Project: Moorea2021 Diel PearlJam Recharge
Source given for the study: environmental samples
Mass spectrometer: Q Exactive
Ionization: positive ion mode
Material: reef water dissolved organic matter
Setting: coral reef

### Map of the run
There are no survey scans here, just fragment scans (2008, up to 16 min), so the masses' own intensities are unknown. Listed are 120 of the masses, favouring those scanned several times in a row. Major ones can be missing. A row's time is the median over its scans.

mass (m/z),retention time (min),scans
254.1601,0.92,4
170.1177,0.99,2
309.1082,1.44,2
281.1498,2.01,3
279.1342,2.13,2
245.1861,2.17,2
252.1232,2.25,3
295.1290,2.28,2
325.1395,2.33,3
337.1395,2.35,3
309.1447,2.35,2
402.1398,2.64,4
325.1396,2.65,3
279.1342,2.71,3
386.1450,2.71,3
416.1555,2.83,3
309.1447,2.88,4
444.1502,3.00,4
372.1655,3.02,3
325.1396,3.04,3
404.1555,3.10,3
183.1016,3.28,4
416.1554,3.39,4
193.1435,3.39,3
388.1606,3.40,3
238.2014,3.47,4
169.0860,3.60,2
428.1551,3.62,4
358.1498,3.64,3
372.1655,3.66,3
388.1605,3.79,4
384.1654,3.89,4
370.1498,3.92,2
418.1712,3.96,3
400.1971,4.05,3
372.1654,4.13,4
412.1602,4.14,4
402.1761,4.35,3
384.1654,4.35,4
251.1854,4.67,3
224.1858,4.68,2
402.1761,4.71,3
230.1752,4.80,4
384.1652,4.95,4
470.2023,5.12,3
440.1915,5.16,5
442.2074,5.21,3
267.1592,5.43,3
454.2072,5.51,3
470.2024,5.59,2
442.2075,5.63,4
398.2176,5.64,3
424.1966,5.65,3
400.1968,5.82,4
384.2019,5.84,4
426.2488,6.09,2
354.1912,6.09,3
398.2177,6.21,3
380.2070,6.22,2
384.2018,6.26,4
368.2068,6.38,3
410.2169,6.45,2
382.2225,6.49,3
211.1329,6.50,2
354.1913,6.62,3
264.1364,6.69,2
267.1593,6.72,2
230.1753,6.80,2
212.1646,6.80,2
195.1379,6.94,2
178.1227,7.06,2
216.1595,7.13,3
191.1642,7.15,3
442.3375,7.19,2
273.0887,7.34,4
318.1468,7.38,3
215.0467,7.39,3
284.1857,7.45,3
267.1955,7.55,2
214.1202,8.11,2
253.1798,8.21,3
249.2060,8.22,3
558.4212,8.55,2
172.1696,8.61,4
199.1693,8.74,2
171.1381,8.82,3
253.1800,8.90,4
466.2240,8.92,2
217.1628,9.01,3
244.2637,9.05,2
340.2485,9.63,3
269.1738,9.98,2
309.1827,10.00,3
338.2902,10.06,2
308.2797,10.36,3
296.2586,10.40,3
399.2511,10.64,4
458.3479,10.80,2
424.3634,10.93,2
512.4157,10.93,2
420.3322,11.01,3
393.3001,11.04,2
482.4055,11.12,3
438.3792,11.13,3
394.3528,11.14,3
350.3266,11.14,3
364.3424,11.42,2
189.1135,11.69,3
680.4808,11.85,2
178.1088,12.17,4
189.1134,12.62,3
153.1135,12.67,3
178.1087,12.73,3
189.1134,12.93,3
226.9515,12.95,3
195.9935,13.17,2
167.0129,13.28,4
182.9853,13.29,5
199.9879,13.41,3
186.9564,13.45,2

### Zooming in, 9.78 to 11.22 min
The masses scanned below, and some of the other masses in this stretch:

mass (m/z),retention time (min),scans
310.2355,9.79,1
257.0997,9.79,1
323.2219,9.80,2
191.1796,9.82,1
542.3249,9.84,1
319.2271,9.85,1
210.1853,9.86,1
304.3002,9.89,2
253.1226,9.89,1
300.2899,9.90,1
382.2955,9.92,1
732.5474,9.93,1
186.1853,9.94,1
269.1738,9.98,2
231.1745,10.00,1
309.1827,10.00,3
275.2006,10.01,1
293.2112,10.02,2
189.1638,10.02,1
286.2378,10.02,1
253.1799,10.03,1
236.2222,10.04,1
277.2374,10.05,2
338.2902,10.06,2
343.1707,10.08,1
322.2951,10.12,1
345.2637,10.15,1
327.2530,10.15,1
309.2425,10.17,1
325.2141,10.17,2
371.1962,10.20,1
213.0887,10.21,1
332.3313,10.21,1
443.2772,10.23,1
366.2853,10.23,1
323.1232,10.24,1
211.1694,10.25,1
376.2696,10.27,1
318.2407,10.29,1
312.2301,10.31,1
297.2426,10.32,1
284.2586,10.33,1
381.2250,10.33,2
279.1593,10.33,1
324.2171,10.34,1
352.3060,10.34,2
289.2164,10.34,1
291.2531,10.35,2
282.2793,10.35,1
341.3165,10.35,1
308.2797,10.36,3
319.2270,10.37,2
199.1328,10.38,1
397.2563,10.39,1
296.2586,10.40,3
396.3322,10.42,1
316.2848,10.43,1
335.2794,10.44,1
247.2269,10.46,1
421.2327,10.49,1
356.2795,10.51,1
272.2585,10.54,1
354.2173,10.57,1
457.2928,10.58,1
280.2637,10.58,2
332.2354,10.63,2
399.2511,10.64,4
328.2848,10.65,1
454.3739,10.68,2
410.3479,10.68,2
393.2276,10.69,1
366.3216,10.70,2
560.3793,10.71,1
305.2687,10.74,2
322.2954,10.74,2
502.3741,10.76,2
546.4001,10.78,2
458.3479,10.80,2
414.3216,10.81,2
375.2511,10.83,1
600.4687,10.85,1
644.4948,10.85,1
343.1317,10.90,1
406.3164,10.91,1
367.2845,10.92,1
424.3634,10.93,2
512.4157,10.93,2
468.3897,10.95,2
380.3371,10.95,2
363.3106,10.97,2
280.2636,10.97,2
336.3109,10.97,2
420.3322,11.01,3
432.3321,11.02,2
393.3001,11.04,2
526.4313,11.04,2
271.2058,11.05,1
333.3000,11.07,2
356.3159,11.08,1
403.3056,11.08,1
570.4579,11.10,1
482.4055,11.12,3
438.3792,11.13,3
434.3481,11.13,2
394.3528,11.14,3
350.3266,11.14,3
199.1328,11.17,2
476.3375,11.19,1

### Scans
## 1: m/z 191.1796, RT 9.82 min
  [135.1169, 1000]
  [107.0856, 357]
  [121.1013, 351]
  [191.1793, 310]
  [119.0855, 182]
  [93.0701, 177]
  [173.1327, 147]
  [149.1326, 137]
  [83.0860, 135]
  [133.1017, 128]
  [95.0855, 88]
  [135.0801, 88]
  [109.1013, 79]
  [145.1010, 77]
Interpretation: Composition C14H23+; not identified further. Estimated probability 1.00.
Assigned peaks: 191.1793 = C14H23+ (precursor); 149.1326 = C11H17+ loss of C3H6; 135.1169 = C10H15+ loss of C4H8; 133.1017 = C10H13+ loss of C4H10; 121.1013 = C9H13+ loss of C5H10; 119.0855 = C9H11+ loss of C5H12; 109.1013 = C8H13+ loss of C6H10; 107.0856 = C8H11+ loss of C6H12; 95.0855 = C7H11+ loss of C7H12; 93.0701 = C7H9+ loss of C7H14; 83.0860 = C6H11+

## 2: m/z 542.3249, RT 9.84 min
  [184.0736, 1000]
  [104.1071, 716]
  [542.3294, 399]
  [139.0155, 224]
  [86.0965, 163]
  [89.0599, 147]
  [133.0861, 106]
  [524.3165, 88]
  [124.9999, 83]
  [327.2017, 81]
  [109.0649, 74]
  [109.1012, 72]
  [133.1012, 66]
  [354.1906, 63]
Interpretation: lysophosphatidylcholine; LPC 20:5; C28H48NO7P; [M+H]+.
Assigned peaks: 542.3294 = C28H49NO7P+ (precursor); 184.0736 = C5H15NO4P+; 139.0155 = C3H8O4P+; 133.1012 = C10H13+; 124.9999 = C2H6O4P+; 109.1012 = C8H13+; 109.0649 = C7H9O+; 104.1071 = C5H14NO+; 86.0965 = C5H12N+

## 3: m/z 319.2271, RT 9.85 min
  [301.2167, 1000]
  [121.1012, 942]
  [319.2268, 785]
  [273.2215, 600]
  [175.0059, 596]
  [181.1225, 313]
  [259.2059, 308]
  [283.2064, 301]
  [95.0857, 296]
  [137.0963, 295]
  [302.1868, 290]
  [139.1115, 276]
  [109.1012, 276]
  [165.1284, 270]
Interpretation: Composition C20H31O3+; not identified further. Estimated probability 1.00.
Possible structures for C20H30O3 [M+H]+ (probability): Isosteviol, CC12CCC3C(CCC4C(C)(C(=O)O)CCCC34C)(CC1=O)C2: 13%; Steviol, C=C1CC23CCC4C(C)(C(=O)O)CCCC4(C)C2CCC1(O)C3: 4%; 4-hydroxy-all-trans-13,14-dihydroretinoic acid, CC(C=CC1=C(C)C(O)CCC1(C)C)=CC=CC(C)CC(=O)O: 3%; something else: 80%
Assigned peaks: 319.2268 = C20H31O3+ (precursor); 301.2167 = C20H29O2+ loss of H2O; 283.2064 = C20H27O+ loss of 2 H2O; 273.2215 = C19H29O+ loss of CH2O2; 259.2059 = C18H27O+ loss of C2H4O2; 181.1225 = C11H17O2+; 165.1284 = C11H17O+; 139.1115 = C9H15O+; 137.0963 = C9H13O+; 121.1012 = C9H13+; 109.1012 = C8H13+; 95.0857 = C7H11+

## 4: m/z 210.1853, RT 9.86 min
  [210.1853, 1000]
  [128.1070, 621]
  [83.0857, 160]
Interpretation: Likely formula C13H23NO ([M+H]+, ion C13H24NO+). Estimated probability 0.91.
Assigned peaks: 210.1853 = C13H24NO+ (precursor); 128.1070 = C7H14NO+ loss of C6H10; 83.0857 = C6H11+

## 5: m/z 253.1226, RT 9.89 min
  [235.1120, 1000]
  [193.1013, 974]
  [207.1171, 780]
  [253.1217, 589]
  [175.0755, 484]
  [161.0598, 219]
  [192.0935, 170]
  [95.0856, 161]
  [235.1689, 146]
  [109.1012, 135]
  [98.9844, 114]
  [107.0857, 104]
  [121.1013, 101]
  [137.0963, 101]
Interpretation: Composition C17H17O2+; not identified further. Estimated probability 1.00.
Assigned peaks: 253.1217 = C17H17O2+ (precursor); 235.1120 = C17H15O+ loss of H2O; 207.1171 = C16H15+ loss of CH2O2; 193.1013 = C15H13+ loss of C2H4O2; 192.0935 = C15H12+•; 175.0755 = C11H11O2+ loss of C6H6; 161.0598 = C10H9O2+ loss of C7H8; 137.0963 = C9H13O+; 121.1013 = C9H13+; 107.0857 = C8H11+; 95.0856 = C7H11+

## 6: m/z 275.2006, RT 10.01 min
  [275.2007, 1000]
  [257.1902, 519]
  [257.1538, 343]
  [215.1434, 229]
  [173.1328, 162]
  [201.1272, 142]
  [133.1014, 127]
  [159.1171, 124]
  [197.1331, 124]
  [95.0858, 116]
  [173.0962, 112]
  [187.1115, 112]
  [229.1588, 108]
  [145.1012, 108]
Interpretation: Composition C18H27O2+; not identified further. Estimated probability 1.00.
Assigned peaks: 275.2007 = C18H27O2+ (precursor); 257.1902 = C18H25O+ loss of H2O; 229.1588 = C16H21O+ loss of C2H6O; 215.1434 = C15H19O+ loss of C3H8O; 201.1272 = C14H17O+ loss of C4H10O; 197.1331 = C15H17+; 187.1115 = C13H15O+ loss of C5H12O; 173.1328 = C13H17+; 173.0962 = C12H13O+; 159.1171 = C12H15+; 145.1012 = C11H13+; 133.1014 = C10H13+; 95.0858 = C7H11+

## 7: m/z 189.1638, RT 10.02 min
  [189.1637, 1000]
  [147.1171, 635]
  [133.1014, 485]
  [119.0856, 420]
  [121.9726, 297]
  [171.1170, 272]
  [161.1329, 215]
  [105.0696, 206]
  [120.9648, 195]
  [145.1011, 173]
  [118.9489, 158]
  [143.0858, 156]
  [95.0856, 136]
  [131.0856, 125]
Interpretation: Composition C14H21+; not identified further. Estimated probability 0.94.
Assigned peaks: 189.1637 = C14H21+ (precursor); 161.1329 = C12H17+ loss of C2H4; 147.1171 = C11H15+ loss of C3H6; 145.1011 = C11H13+ loss of C3H8; 133.1014 = C10H13+ loss of C4H8; 131.0856 = C10H11+ loss of C4H10; 119.0856 = C9H11+ loss of C5H10; 105.0696 = C8H9+ loss of C6H12; 95.0856 = C7H11+ loss of C7H10

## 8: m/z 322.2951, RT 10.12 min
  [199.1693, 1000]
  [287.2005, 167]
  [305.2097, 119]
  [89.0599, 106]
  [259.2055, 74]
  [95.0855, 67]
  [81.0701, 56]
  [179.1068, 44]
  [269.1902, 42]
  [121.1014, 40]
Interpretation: Tentative composition C17H40NO4+. This spectrum alone may not be enough to confirm it. Some main peaks are unassigned, so the spectrum may be mixed.

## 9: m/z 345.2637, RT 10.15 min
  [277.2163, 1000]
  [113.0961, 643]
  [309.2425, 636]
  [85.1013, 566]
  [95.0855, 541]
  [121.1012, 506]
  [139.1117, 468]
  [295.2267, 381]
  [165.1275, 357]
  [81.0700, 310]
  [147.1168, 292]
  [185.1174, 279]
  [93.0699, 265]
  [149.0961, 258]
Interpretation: Tentatively the lipid FA 18:1;O3 methyl ester (C19H36O5, [M+H]+). Estimated probability 0.54.
Assigned peaks: 309.2425 = C19H33O3+ loss of 2 H2O; 295.2267 = C18H31O3+; 277.2163 = C18H29O2+; 185.1174 = C10H17O3+; 165.1275 = C11H17O+; 149.0961 = C10H13O+; 147.1168 = C11H15+; 139.1117 = C9H15O+; 121.1012 = C9H13+; 113.0961 = C7H13O+; 95.0855 = C7H11+; 93.0699 = C7H9+; 85.1013 = C6H13+; 81.0700 = C6H9+

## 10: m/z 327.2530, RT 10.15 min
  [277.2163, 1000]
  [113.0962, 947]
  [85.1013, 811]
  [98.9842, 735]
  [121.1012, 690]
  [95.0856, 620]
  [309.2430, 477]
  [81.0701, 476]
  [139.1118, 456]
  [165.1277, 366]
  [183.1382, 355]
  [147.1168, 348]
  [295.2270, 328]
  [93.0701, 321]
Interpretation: Comes out with scan 9, and together they fit one molecule, C19H36O5, as [M+H]+ there and [M+H-H2O]+ here. So this ion is probably C19H35O4+.
Assigned peaks: 309.2430 = C19H33O3+ loss of H2O; 295.2270 = C18H31O3+ loss of CH4O; 277.2163 = C18H29O2+; 183.1382 = C11H19O2+; 165.1277 = C11H17O+; 147.1168 = C11H15+; 139.1118 = C9H15O+; 121.1012 = C9H13+; 113.0962 = C7H13O+; 95.0856 = C7H11+; 93.0701 = C7H9+; 85.1013 = C6H13+; 81.0701 = C6H9+

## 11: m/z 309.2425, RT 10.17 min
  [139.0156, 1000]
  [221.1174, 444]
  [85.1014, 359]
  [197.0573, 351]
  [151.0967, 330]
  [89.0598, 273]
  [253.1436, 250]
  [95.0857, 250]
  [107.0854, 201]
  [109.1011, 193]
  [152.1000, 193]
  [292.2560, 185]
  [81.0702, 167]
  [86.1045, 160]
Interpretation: Likely formula C19H32O3 ([M+H]+, ion C19H33O3+).

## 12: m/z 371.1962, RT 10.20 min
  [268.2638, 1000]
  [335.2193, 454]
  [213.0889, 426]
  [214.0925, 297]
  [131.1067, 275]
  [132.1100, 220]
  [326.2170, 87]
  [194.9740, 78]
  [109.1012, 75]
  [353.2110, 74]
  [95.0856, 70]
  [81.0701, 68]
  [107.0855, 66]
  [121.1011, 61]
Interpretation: Likely formula C18H33ClO4 ([M+Na]+, ion C18H33ClNaO4+).

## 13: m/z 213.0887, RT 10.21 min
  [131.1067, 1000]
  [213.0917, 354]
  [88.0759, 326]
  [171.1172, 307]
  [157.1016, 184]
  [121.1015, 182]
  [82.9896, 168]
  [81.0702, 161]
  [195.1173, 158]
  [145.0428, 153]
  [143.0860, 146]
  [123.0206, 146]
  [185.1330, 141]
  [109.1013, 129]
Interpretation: By mass alone: 157.1016 C12H13+, 143.0860 C11H11+, 131.1067 C7H15O2+, 121.1015 C9H13+, 109.1013 C8H13+, 88.0759 C4H10NO+, 81.0702 C6H9+.

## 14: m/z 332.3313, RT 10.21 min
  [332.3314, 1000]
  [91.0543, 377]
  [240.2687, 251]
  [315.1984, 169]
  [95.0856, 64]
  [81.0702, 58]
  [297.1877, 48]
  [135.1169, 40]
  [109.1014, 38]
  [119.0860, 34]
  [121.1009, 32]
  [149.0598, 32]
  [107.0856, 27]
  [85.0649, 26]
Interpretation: [M]+ of C23H42N; a weak lead is Benzyl-dimethyl-tetradecylammonium, CCCCCCCCCCCCCC[N+](C)(C)Cc1ccccc1 or something close to it. A better scan would help confirm this. Estimated probability 0.52.
Assigned peaks: 332.3314 = C23H42N+ (precursor); 240.2687 = C16H34N+ loss of C7H8; 135.1169 = C10H15+; 121.1009 = C9H13+; 119.0860 = C9H11+; 109.1014 = C8H13+; 107.0856 = C8H11+; 95.0856 = C7H11+; 91.0543 = C7H7+; 81.0702 = C6H9+

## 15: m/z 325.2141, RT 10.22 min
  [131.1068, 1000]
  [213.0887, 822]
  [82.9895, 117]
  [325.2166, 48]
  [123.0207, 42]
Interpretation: Tentative composition C15H34O5P+. Estimated probability 0.78.
Assigned peaks: 325.2166 = C15H34O5P+ (precursor); 213.0887 = C7H18O5P+; 131.1068 = C7H15O2+; 123.0207 = C3H8O3P+; 82.9895 = H4O3P+

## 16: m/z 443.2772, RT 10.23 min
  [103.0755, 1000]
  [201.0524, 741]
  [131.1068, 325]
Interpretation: Tentative composition C20H44O8P+. Estimated probability 0.54.
Assigned peaks: 201.0524 = C5H14O6P+; 131.1068 = C7H15O2+; 103.0755 = C5H11O2+

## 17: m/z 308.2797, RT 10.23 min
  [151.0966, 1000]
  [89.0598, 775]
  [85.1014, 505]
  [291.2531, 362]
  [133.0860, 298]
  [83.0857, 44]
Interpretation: [M+NH4]+ of C16H34O4; a weak lead is 2-[2-(2-decoxyethoxy)ethoxy]ethanol, CCCCCCCCCCOCCOCCOCCO or something close to it. Estimated probability 0.56.
Assigned peaks: 291.2531 = C16H35O4+ loss of NH3; 151.0966 = C6H15O4+; 85.1014 = C6H13+; 83.0857 = C6H11+

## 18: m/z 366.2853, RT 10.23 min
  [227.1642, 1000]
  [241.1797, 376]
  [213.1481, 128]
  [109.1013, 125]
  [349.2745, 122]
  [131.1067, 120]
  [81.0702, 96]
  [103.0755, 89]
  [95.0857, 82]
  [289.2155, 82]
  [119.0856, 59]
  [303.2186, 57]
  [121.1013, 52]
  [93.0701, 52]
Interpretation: Tentative composition C18H40NO6+. This ion alone may not settle the call. Some main peaks are unassigned, so the spectrum may be mixed.

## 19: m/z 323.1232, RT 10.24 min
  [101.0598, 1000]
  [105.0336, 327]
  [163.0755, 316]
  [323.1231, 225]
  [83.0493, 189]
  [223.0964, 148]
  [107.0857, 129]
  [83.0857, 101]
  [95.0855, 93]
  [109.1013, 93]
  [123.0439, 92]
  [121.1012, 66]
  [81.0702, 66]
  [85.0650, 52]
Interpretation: By mass alone: 123.0439 C7H7O2+, 121.1012 C9H13+, 109.1013 C8H13+, 107.0857 C8H11+, 101.0598 C5H9O2+, 95.0855 C7H11+, 85.0650 C5H9O+, 83.0857 C6H11+, 83.0493 C5H7O+, 81.0702 C6H9+. Ranked ion formulas (unconfirmed): C11H25NaO7P+ 0.18; C15H19N2O6+ 0.13.

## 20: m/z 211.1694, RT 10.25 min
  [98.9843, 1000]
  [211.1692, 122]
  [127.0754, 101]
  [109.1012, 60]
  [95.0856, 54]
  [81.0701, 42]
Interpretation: Likely formula C13H22O2 ([M+H]+, ion C13H23O2+). Some main peaks are unassigned, so the spectrum may be mixed.

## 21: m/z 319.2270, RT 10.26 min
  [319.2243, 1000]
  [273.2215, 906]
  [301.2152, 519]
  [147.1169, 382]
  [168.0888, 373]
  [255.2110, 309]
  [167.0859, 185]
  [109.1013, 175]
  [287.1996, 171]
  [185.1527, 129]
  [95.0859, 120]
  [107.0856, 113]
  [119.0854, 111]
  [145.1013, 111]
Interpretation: Neutral losses: CH2O2 to 273.2215, CH2O2 + H2O to 255.2110. By mass alone: 147.1169 C11H15+, 145.1013 C11H13+, 119.0854 C9H11+, 109.1013 C8H13+, 107.0856 C8H11+, 95.0859 C7H11+.

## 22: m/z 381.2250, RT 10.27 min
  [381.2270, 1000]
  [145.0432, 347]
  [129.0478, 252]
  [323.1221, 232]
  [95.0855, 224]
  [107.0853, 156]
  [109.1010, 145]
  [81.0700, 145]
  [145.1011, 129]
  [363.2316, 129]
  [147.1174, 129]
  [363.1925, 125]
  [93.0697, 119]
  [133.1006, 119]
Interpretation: Likely formula C19H34O6 ([M+Na]+, ion C19H34NaO6+). This ion alone may not settle the call. Estimated probability 0.91.
Assigned peaks: 381.2270 = C19H34NaO6+ (precursor); 147.1174 = C11H15+; 145.1011 = C11H13+; 133.1006 = C10H13+; 109.1010 = C8H13+; 107.0853 = C8H11+; 95.0855 = C7H11+; 93.0697 = C7H9+; 81.0700 = C6H9+

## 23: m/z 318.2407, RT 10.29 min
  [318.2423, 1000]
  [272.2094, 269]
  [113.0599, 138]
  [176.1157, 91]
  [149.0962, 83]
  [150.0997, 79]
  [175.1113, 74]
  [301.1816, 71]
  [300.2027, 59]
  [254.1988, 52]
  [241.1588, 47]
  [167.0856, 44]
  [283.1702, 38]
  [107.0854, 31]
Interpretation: Composition C18H33NNaO2+; not identified further. This ion alone may not settle the call.

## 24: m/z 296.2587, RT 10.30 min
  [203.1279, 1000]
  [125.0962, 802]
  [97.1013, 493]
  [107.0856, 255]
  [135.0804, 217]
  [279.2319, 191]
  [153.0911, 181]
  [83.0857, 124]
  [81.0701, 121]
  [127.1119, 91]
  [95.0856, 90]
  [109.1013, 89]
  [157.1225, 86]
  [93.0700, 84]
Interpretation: Composition C18H34NO2+; not identified further. Estimated probability 0.97.
Assigned peaks: 279.2319 = C18H31O2+ loss of NH3; 157.1225 = C9H17O2+; 153.0911 = C9H13O2+; 135.0804 = C9H11O+; 127.1119 = C8H15O+; 125.0962 = C8H13O+; 109.1013 = C8H13+; 107.0856 = C8H11+; 97.1013 = C7H13+; 95.0856 = C7H11+; 93.0700 = C7H9+; 83.0857 = C6H11+; 81.0701 = C6H9+

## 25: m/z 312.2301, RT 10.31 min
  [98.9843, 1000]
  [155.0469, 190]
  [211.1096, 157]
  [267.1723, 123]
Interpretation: Likely formula C14H31O4P ([M+NH4]+, ion C14H35NO4P+). Estimated probability 0.72. Class: Organic phosphoric acids and derivatives.
Possible structures for C14H31O4P [M+NH4]+ (probability): dibutyl hexyl phosphate, CCCCCCOP(=O)(OCCCC)OCCCC: 11%; butyl ethyl octyl phosphate, CCCCCCCCOP(=O)(OCC)OCCCC: 4%; something else: 85%
Assigned peaks: 267.1723 = C12H28O4P+ loss of C2H7N; 211.1096 = C8H20O4P+; 155.0469 = C4H12O4P+; 98.9843 = H4O4P+

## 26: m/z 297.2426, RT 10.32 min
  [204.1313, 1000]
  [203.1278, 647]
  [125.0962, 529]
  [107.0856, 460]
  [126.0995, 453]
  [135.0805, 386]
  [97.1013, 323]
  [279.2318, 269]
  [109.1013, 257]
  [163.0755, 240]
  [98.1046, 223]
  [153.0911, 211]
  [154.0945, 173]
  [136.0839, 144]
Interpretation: Tentative composition C18H33O3+.

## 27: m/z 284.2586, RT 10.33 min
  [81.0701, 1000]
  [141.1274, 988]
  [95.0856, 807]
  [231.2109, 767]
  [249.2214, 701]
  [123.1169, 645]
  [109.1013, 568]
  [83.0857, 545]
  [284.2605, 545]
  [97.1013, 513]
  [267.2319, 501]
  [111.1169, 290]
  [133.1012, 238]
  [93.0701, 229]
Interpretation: Composition C17H34NO2+; not identified further. Estimated probability 1.00.
Assigned peaks: 284.2605 = C17H34NO2+ (precursor); 267.2319 = C17H31O2+ loss of NH3; 249.2214 = C17H29O+ loss of H2O + NH3; 231.2109 = C17H27+ loss of 2 H2O + NH3; 141.1274 = C9H17O+; 133.1012 = C10H13+; 123.1169 = C9H15+; 111.1169 = C8H15+; 109.1013 = C8H13+; 97.1013 = C7H13+; 95.0856 = C7H11+; 93.0701 = C7H9+; 83.0857 = C6H11+; 81.0701 = C6H9+

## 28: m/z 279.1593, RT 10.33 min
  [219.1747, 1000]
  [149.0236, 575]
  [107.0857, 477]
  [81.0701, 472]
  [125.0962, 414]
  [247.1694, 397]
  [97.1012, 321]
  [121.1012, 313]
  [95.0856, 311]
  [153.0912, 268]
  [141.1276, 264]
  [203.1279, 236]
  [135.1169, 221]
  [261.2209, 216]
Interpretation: Likely formula C16H22O4 ([M+H]+, ion C16H23O4+). Estimated probability 0.94.
Assigned peaks: 203.1279 = C10H19O4+ loss of C6H4; 153.0912 = C9H13O2+; 149.0236 = C8H5O3+; 141.1276 = C9H17O+; 135.1169 = C10H15+; 125.0962 = C8H13O+; 121.1012 = C9H13+; 107.0857 = C8H11+; 97.1012 = C7H13+; 95.0856 = C7H11+; 81.0701 = C6H9+

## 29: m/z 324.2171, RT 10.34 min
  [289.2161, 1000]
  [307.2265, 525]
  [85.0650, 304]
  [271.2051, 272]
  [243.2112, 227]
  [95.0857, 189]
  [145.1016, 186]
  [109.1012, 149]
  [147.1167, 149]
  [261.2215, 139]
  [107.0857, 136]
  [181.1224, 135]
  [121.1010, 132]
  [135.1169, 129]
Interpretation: Tentative composition C18H30NO4+. This spectrum alone may not be enough to confirm it.

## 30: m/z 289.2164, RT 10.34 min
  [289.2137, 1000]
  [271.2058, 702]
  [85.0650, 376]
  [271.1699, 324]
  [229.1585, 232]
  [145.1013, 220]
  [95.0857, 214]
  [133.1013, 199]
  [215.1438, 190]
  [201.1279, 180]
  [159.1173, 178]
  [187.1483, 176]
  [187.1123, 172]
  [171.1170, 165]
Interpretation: Neutral losses: H2O to 271.2058. By mass alone: 171.1170 C13H15+, 159.1173 C12H15+, 145.1013 C11H13+, 133.1013 C10H13+, 95.0857 C7H11+, 85.0650 C5H9O+.

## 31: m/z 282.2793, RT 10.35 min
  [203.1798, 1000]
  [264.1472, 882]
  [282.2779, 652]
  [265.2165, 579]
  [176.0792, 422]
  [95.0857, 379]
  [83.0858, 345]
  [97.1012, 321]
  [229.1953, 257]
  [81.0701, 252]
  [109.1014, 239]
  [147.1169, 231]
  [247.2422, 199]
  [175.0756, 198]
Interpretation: Tentative composition C18H36NO+.

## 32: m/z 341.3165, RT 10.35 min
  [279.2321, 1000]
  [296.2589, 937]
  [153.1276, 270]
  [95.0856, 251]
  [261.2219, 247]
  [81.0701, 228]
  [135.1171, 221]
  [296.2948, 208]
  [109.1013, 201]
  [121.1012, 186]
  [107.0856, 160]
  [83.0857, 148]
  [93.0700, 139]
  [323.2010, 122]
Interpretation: Tentative composition C20H41N2O2+. This spectrum alone may not be enough to confirm it. Estimated probability 0.53.
Assigned peaks: 296.2948 = C19H38NO+ loss of CH3NO; 296.2589 = C18H34NO2+ loss of C2H7N; 153.1276 = C10H17O+; 135.1171 = C10H15+; 121.1012 = C9H13+; 109.1013 = C8H13+; 107.0856 = C8H11+; 95.0856 = C7H11+; 93.0700 = C7H9+; 83.0857 = C6H11+; 81.0701 = C6H9+

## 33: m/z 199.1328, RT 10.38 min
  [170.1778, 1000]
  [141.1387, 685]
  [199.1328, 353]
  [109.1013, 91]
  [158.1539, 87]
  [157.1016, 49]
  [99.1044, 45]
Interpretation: Composition C11H19O3+; not identified further. A better scan would help confirm this. Some main peaks are unassigned, so the spectrum may be mixed.

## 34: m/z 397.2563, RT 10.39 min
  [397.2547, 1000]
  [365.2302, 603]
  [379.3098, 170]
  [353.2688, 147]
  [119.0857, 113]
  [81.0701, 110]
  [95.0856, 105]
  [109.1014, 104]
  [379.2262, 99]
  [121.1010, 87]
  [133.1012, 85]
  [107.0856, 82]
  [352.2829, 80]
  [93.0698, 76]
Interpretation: Likely formula C20H38O6 ([M+Na]+, ion C20H38NaO6+). A better scan would help confirm this. Estimated probability 0.89.
Assigned peaks: 397.2547 = C20H38NaO6+ (precursor); 365.2302 = C19H34NaO5+ loss of CH4O; 133.1012 = C10H13+; 121.1010 = C9H13+; 119.0857 = C9H11+; 109.1014 = C8H13+; 107.0856 = C8H11+; 95.0856 = C7H11+; 93.0698 = C7H9+; 81.0701 = C6H9+

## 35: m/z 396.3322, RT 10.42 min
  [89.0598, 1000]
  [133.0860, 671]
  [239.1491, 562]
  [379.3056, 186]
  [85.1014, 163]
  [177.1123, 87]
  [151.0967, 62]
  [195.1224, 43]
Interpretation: [M+NH4]+ of C20H42O6; a weak lead is 2-[2-[2-[2-(2-decoxyethoxy)ethoxy]ethoxy]ethoxy]ethanol, CCCCCCCCCCOCCOCCOCCOCCOCCO or something close to it. Estimated probability 0.51.
Assigned peaks: 379.3056 = C20H43O6+ loss of NH3; 239.1491 = C10H23O6+; 195.1224 = C8H19O5+; 177.1123 = C8H17O4+; 151.0967 = C6H15O4+; 133.0860 = C6H13O3+; 89.0598 = C4H9O2+; 85.1014 = C6H13+

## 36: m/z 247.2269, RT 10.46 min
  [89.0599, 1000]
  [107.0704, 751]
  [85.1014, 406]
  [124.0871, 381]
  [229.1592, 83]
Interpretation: Likely formula C14H30O3 ([M+H]+, ion C14H31O3+). Estimated probability 0.98.
Possible structures for C14H30O3 [M+H]+ (probability): 2-(2-decoxyethoxy)ethanol, CCCCCCCCCCOCCOCCO: 37%; something else: 63%
Assigned peaks: 107.0704 = C4H11O3+; 85.1014 = C6H13+

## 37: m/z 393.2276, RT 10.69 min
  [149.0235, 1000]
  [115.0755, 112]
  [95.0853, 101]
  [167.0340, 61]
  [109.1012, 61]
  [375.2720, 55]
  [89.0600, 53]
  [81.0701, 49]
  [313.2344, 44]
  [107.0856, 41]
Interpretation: Likely formula C22H32O6 ([M+H]+, ion C22H33O6+). Estimated probability 0.95.
Assigned peaks: 167.0340 = C8H7O4+; 149.0235 = C8H5O3+; 115.0755 = C6H11O2+; 109.1012 = C8H13+; 107.0856 = C8H11+; 95.0853 = C7H11+; 81.0701 = C6H9+

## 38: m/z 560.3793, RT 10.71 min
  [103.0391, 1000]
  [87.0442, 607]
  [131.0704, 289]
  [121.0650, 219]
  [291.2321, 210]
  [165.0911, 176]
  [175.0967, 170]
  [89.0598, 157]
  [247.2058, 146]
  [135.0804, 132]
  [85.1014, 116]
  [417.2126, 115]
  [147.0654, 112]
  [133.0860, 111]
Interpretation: Composition C29H54NO9+; not identified further. Estimated probability 0.99.
Assigned peaks: 417.2126 = C20H33O9+; 291.2321 = C19H31O2+; 247.2058 = C17H27O+; 175.0967 = C8H15O4+; 165.0911 = C10H13O2+; 147.0654 = C6H11O4+; 135.0804 = C9H11O+; 133.0860 = C6H13O3+; 131.0704 = C6H11O3+; 121.0650 = C8H9O+; 103.0391 = C4H7O3+; 89.0598 = C4H9O2+; 87.0442 = C4H7O2+; 85.1014 = C6H13+

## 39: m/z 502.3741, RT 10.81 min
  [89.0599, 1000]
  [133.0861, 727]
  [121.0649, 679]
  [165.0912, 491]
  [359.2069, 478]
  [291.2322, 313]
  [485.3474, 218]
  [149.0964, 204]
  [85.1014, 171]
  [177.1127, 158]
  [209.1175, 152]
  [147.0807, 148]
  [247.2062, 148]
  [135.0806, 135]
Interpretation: Composition C27H52NO7+; not identified further. Estimated probability 1.00. Class: Benzene and substituted derivatives.
Assigned peaks: 485.3474 = C27H49O7+ loss of NH3; 359.2069 = C18H31O7+; 247.2062 = C17H27O+; 209.1175 = C12H17O3+; 165.0912 = C10H13O2+; 149.0964 = C10H13O+; 147.0807 = C10H11O+; 135.0806 = C9H11O+; 121.0649 = C8H9O+; 85.1014 = C6H13+

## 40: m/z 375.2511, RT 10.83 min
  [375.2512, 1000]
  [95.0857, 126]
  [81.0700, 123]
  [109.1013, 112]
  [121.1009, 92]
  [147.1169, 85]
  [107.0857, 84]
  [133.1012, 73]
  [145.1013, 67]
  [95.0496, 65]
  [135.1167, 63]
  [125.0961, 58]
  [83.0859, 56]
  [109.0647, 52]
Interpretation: Tentative composition C21H36NaO4+. This ion alone may not settle the call. Estimated probability 0.84.
Assigned peaks: 375.2512 = C21H36NaO4+ (precursor); 147.1169 = C11H15+; 145.1013 = C11H13+; 135.1167 = C10H15+; 133.1012 = C10H13+; 125.0961 = C8H13O+; 121.1009 = C9H13+; 109.1013 = C8H13+; 109.0647 = C7H9O+; 107.0857 = C8H11+; 95.0857 = C7H11+; 95.0496 = C6H7O+; 83.0859 = C6H11+; 81.0700 = C6H9+

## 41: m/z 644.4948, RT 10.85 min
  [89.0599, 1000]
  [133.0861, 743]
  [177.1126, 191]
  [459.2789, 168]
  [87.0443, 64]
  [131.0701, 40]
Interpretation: Likely formula C32H66O11 ([M+NH4]+, ion C32H70NO11+). Estimated probability 0.90.
Possible structures for C32H66O11 [M+NH4]+ (probability): CCCCCCCCCCCCOCCOCCOCCOCCOCCOCCOCCOCCOCCOCCO: 37%; CC(C)CC(C)CC(CC(C)C)OCCOCCOCCOCCOCCOCCOCCOCCOCCOCCO: 6%; CCCCCCCCCCC(C)OCCOCCOCCOCCOCCOCCOCCOCCOCCOCCO (in silico): 4%; something else: 53%
Assigned peaks: 177.1126 = C8H17O4+; 133.0861 = C6H13O3+; 131.0701 = C6H11O3+; 89.0599 = C4H9O2+; 87.0443 = C4H7O2+

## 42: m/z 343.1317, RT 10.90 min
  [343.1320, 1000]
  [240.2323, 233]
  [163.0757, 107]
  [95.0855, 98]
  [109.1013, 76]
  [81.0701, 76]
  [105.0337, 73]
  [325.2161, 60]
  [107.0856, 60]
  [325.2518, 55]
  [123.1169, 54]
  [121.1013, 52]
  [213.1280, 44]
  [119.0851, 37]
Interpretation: By mass alone: 123.1169 C9H15+, 121.1013 C9H13+, 109.1013 C8H13+, 107.0856 C8H11+, 95.0855 C7H11+, 81.0701 C6H9+.

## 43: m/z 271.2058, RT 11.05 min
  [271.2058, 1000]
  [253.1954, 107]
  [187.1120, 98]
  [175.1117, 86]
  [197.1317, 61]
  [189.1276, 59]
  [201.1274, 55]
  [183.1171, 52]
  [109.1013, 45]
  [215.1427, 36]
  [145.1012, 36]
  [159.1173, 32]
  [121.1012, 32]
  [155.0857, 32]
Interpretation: Composition C19H27O+; not identified further. Estimated probability 1.00.
Assigned peaks: 271.2058 = C19H27O+ (precursor); 253.1954 = C19H25+ loss of H2O; 215.1427 = C15H19O+ loss of C4H8; 201.1274 = C14H17O+ loss of C5H10; 197.1317 = C15H17+ loss of C4H10O; 189.1276 = C13H17O+ loss of C6H10; 187.1120 = C13H15O+ loss of C6H12; 183.1171 = C14H15+ loss of C5H12O; 175.1117 = C12H15O+ loss of C7H12; 159.1173 = C12H15+; 155.0857 = C12H11+; 145.1012 = C11H13+; 121.1012 = C9H13+; 109.1013 = C8H13+

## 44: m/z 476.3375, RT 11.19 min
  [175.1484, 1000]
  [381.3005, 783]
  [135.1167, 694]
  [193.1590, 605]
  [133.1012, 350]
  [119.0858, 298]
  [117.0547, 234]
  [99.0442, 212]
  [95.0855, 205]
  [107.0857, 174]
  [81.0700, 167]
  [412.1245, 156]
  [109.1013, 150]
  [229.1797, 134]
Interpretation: Tentative composition C28H46NO5+. Estimated probability 0.69.
Assigned peaks: 381.3005 = C23H41O4+ loss of C5H5NO; 229.1797 = C13H25O3+; 193.1590 = C13H21O+; 175.1484 = C13H19+; 135.1167 = C10H15+; 133.1012 = C10H13+; 119.0858 = C9H11+; 117.0547 = C5H9O3+; 109.1013 = C8H13+; 107.0857 = C8H11+; 99.0442 = C5H7O2+; 95.0855 = C7H11+; 81.0700 = C6H9+

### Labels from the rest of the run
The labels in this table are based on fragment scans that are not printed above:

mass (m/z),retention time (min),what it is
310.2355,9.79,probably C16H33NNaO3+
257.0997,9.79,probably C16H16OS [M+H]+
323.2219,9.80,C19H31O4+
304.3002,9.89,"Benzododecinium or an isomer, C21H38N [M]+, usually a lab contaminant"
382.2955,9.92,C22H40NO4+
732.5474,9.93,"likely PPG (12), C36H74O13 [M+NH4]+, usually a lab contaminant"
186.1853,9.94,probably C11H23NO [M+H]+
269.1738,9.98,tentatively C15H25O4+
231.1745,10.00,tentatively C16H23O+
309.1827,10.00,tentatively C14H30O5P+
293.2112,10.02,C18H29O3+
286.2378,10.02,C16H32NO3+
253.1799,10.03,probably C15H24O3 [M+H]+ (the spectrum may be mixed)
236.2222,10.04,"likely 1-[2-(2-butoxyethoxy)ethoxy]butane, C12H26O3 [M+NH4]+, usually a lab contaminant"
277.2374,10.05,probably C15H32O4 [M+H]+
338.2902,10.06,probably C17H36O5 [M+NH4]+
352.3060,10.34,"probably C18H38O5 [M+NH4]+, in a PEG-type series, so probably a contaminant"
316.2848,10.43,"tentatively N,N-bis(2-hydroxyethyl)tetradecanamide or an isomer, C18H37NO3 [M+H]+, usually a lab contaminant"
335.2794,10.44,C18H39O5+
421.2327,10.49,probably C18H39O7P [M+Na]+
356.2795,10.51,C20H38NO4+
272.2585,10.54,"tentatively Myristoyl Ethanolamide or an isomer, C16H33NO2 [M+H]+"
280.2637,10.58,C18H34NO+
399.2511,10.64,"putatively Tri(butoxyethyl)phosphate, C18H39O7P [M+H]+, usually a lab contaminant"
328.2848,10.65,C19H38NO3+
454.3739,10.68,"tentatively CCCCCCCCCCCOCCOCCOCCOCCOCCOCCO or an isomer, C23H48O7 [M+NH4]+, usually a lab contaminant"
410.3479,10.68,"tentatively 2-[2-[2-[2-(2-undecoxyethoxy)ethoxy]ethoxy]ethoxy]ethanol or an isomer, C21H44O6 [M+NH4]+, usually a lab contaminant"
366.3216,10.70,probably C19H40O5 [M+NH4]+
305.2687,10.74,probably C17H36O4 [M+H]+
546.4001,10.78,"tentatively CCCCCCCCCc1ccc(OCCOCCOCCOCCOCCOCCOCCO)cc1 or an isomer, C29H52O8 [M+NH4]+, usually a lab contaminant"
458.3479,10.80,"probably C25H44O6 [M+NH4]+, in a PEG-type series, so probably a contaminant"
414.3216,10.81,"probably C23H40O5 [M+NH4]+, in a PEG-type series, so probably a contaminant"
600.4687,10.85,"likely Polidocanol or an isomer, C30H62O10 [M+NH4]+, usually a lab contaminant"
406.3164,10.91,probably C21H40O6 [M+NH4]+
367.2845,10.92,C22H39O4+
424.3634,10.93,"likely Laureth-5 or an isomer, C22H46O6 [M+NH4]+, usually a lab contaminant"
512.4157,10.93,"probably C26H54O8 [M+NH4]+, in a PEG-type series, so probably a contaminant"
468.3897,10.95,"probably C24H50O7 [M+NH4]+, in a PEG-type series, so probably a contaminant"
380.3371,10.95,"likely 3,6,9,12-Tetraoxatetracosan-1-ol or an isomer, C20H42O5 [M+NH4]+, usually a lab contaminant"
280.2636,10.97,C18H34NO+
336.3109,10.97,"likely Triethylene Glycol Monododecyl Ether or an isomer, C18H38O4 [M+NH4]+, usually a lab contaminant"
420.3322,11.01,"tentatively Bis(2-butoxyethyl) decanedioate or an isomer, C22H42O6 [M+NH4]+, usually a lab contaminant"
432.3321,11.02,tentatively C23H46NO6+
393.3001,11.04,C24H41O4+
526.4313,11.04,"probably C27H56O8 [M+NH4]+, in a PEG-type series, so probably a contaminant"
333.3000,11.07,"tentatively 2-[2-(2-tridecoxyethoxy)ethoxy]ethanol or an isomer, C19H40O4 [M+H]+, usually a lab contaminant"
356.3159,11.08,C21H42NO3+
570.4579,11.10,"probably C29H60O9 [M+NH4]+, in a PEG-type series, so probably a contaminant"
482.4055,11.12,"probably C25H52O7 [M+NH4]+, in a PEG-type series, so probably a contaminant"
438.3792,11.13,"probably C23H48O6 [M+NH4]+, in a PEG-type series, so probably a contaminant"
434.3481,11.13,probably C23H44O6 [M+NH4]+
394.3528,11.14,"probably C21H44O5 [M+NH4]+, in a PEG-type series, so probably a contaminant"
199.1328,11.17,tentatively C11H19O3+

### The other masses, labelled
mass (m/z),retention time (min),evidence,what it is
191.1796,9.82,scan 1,C14H23+
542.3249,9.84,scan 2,"LPC 20:5, C28H48NO7P [M+H]+"
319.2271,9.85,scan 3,C20H31O3+
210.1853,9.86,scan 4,probably C13H23NO [M+H]+
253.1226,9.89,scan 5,C17H17O2+
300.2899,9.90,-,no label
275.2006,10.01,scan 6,C18H27O2+
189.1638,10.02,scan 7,C14H21+
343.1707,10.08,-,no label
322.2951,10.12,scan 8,tentatively C17H40NO4+ (the spectrum may be mixed)
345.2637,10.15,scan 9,"tentatively FA 18:1;O3 methyl ester, C19H36O5 [M+H]+"
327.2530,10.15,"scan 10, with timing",probably [M+H-H2O]+ of the molecule that gives 345.2637 (tentatively FA 18:1;O3 methyl ester)
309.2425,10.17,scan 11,probably C19H32O3 [M+H]+
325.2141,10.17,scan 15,tentatively C15H34O5P+
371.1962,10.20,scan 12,probably C18H33ClO4 [M+Na]+
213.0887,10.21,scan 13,no label
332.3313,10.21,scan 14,"tentatively Benzyl-dimethyl-tetradecylammonium or an isomer, C23H42N [M]+, usually a lab contaminant"
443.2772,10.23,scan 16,tentatively C20H44O8P+
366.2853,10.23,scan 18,tentatively C18H40NO6+ (the spectrum may be mixed)
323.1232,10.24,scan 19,no label
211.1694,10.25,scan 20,probably C13H22O2 [M+H]+ (the spectrum may be mixed)
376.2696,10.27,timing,probably [M+NH4]+ of the molecule that gives 381.2250 (C19H34O6)
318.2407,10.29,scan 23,probably C18H33NNaO2+
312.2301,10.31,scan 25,probably C14H31O4P [M+NH4]+
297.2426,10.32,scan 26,tentatively C18H33O3+
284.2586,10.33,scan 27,C17H34NO2+
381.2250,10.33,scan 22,probably C19H34O6 [M+Na]+
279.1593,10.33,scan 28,probably C16H22O4 [M+H]+
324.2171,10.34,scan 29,tentatively C18H30NO4+
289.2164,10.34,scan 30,no label
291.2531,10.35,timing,"probably [M+H]+ of the molecule that gives 308.2797 (tentatively 2-[2-(2-decoxyethoxy)ethoxy]ethanol or an isomer), usually a lab contaminant"
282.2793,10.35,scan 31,tentatively C18H36NO+
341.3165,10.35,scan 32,tentatively C20H41N2O2+
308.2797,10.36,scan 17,"tentatively 2-[2-(2-decoxyethoxy)ethoxy]ethanol or an isomer, C16H34O4 [M+NH4]+, usually a lab contaminant"
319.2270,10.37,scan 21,no label
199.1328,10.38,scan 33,probably C11H19O3+ (the spectrum may be mixed)
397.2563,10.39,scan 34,probably C20H38O6 [M+Na]+
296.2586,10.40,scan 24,C18H34NO2+
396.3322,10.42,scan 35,"tentatively 2-[2-[2-[2-(2-decoxyethoxy)ethoxy]ethoxy]ethoxy]ethanol or an isomer, C20H42O6 [M+NH4]+, usually a lab contaminant"
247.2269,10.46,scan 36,probably C14H30O3 [M+H]+
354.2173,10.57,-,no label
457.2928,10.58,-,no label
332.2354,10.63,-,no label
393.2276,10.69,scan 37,probably C22H32O6 [M+H]+
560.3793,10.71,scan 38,C29H54NO9+
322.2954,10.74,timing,probably [M+NH4]+ of the molecule that gives 305.2687 (C17H36O4)
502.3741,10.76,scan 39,"C27H52NO7+, in a PEG-type series, so probably a contaminant"
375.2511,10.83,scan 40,tentatively C21H36NaO4+
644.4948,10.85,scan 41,"probably C32H66O11 [M+NH4]+, in a PEG-type series, so probably a contaminant"
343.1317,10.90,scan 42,no label
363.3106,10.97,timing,"probably [M+H]+ of the molecule that gives 380.3371 (likely 3,6,9,12-Tetraoxatetracosan-1-ol or an isomer), usually a lab contaminant"
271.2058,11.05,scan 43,C19H27O+
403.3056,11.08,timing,"probably [M+H]+ of the molecule that gives 420.3322 (tentatively Bis(2-butoxyethyl) decanedioate or an isomer), usually a lab contaminant"
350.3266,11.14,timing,"probably [M+NH4]+ of the molecule that gives 333.3000 (tentatively 2-[2-(2-tridecoxyethoxy)ethoxy]ethanol or an isomer), usually a lab contaminant"
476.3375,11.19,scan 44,tentatively C28H46NO5+

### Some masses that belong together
- At 10.15 min, 2 masses probably come from one molecule, tentatively FA 18:1;O3 methyl ester (C19H36O5): 345.2637 [M+H]+ and 327.2530 [M+H-H2O]+.
- At 10.33 min, 2 masses probably come from one molecule, C19H34O6: 381.2250 [M+Na]+ and 376.2696 [M+NH4]+.
- At 10.36 min, 2 masses probably come from one molecule, tentatively 2-[2-(2-decoxyethoxy)ethoxy]ethanol or an isomer (C16H34O4), usually a lab contaminant: 308.2797 [M+NH4]+ and 291.2531 [M+H]+.
- At 10.74 min, 2 masses probably come from one molecule, C17H36O4: 305.2687 [M+H]+ and 322.2954 [M+NH4]+.
- At 10.95 min, 2 masses probably come from one molecule, likely 3,6,9,12-Tetraoxatetracosan-1-ol or an isomer (C20H42O5), usually a lab contaminant: 380.3371 [M+NH4]+ and 363.3106 [M+H]+.
- At 11.01 min, 2 masses probably come from one molecule, tentatively Bis(2-butoxyethyl) decanedioate or an isomer (C22H42O6), usually a lab contaminant: 420.3322 [M+NH4]+ and 403.3056 [M+H]+.
- At 11.07 min, 2 masses probably come from one molecule, tentatively 2-[2-(2-tridecoxyethoxy)ethoxy]ethanol or an isomer (C19H40O4), usually a lab contaminant: 333.3000 [M+H]+ and 350.3266 [M+NH4]+.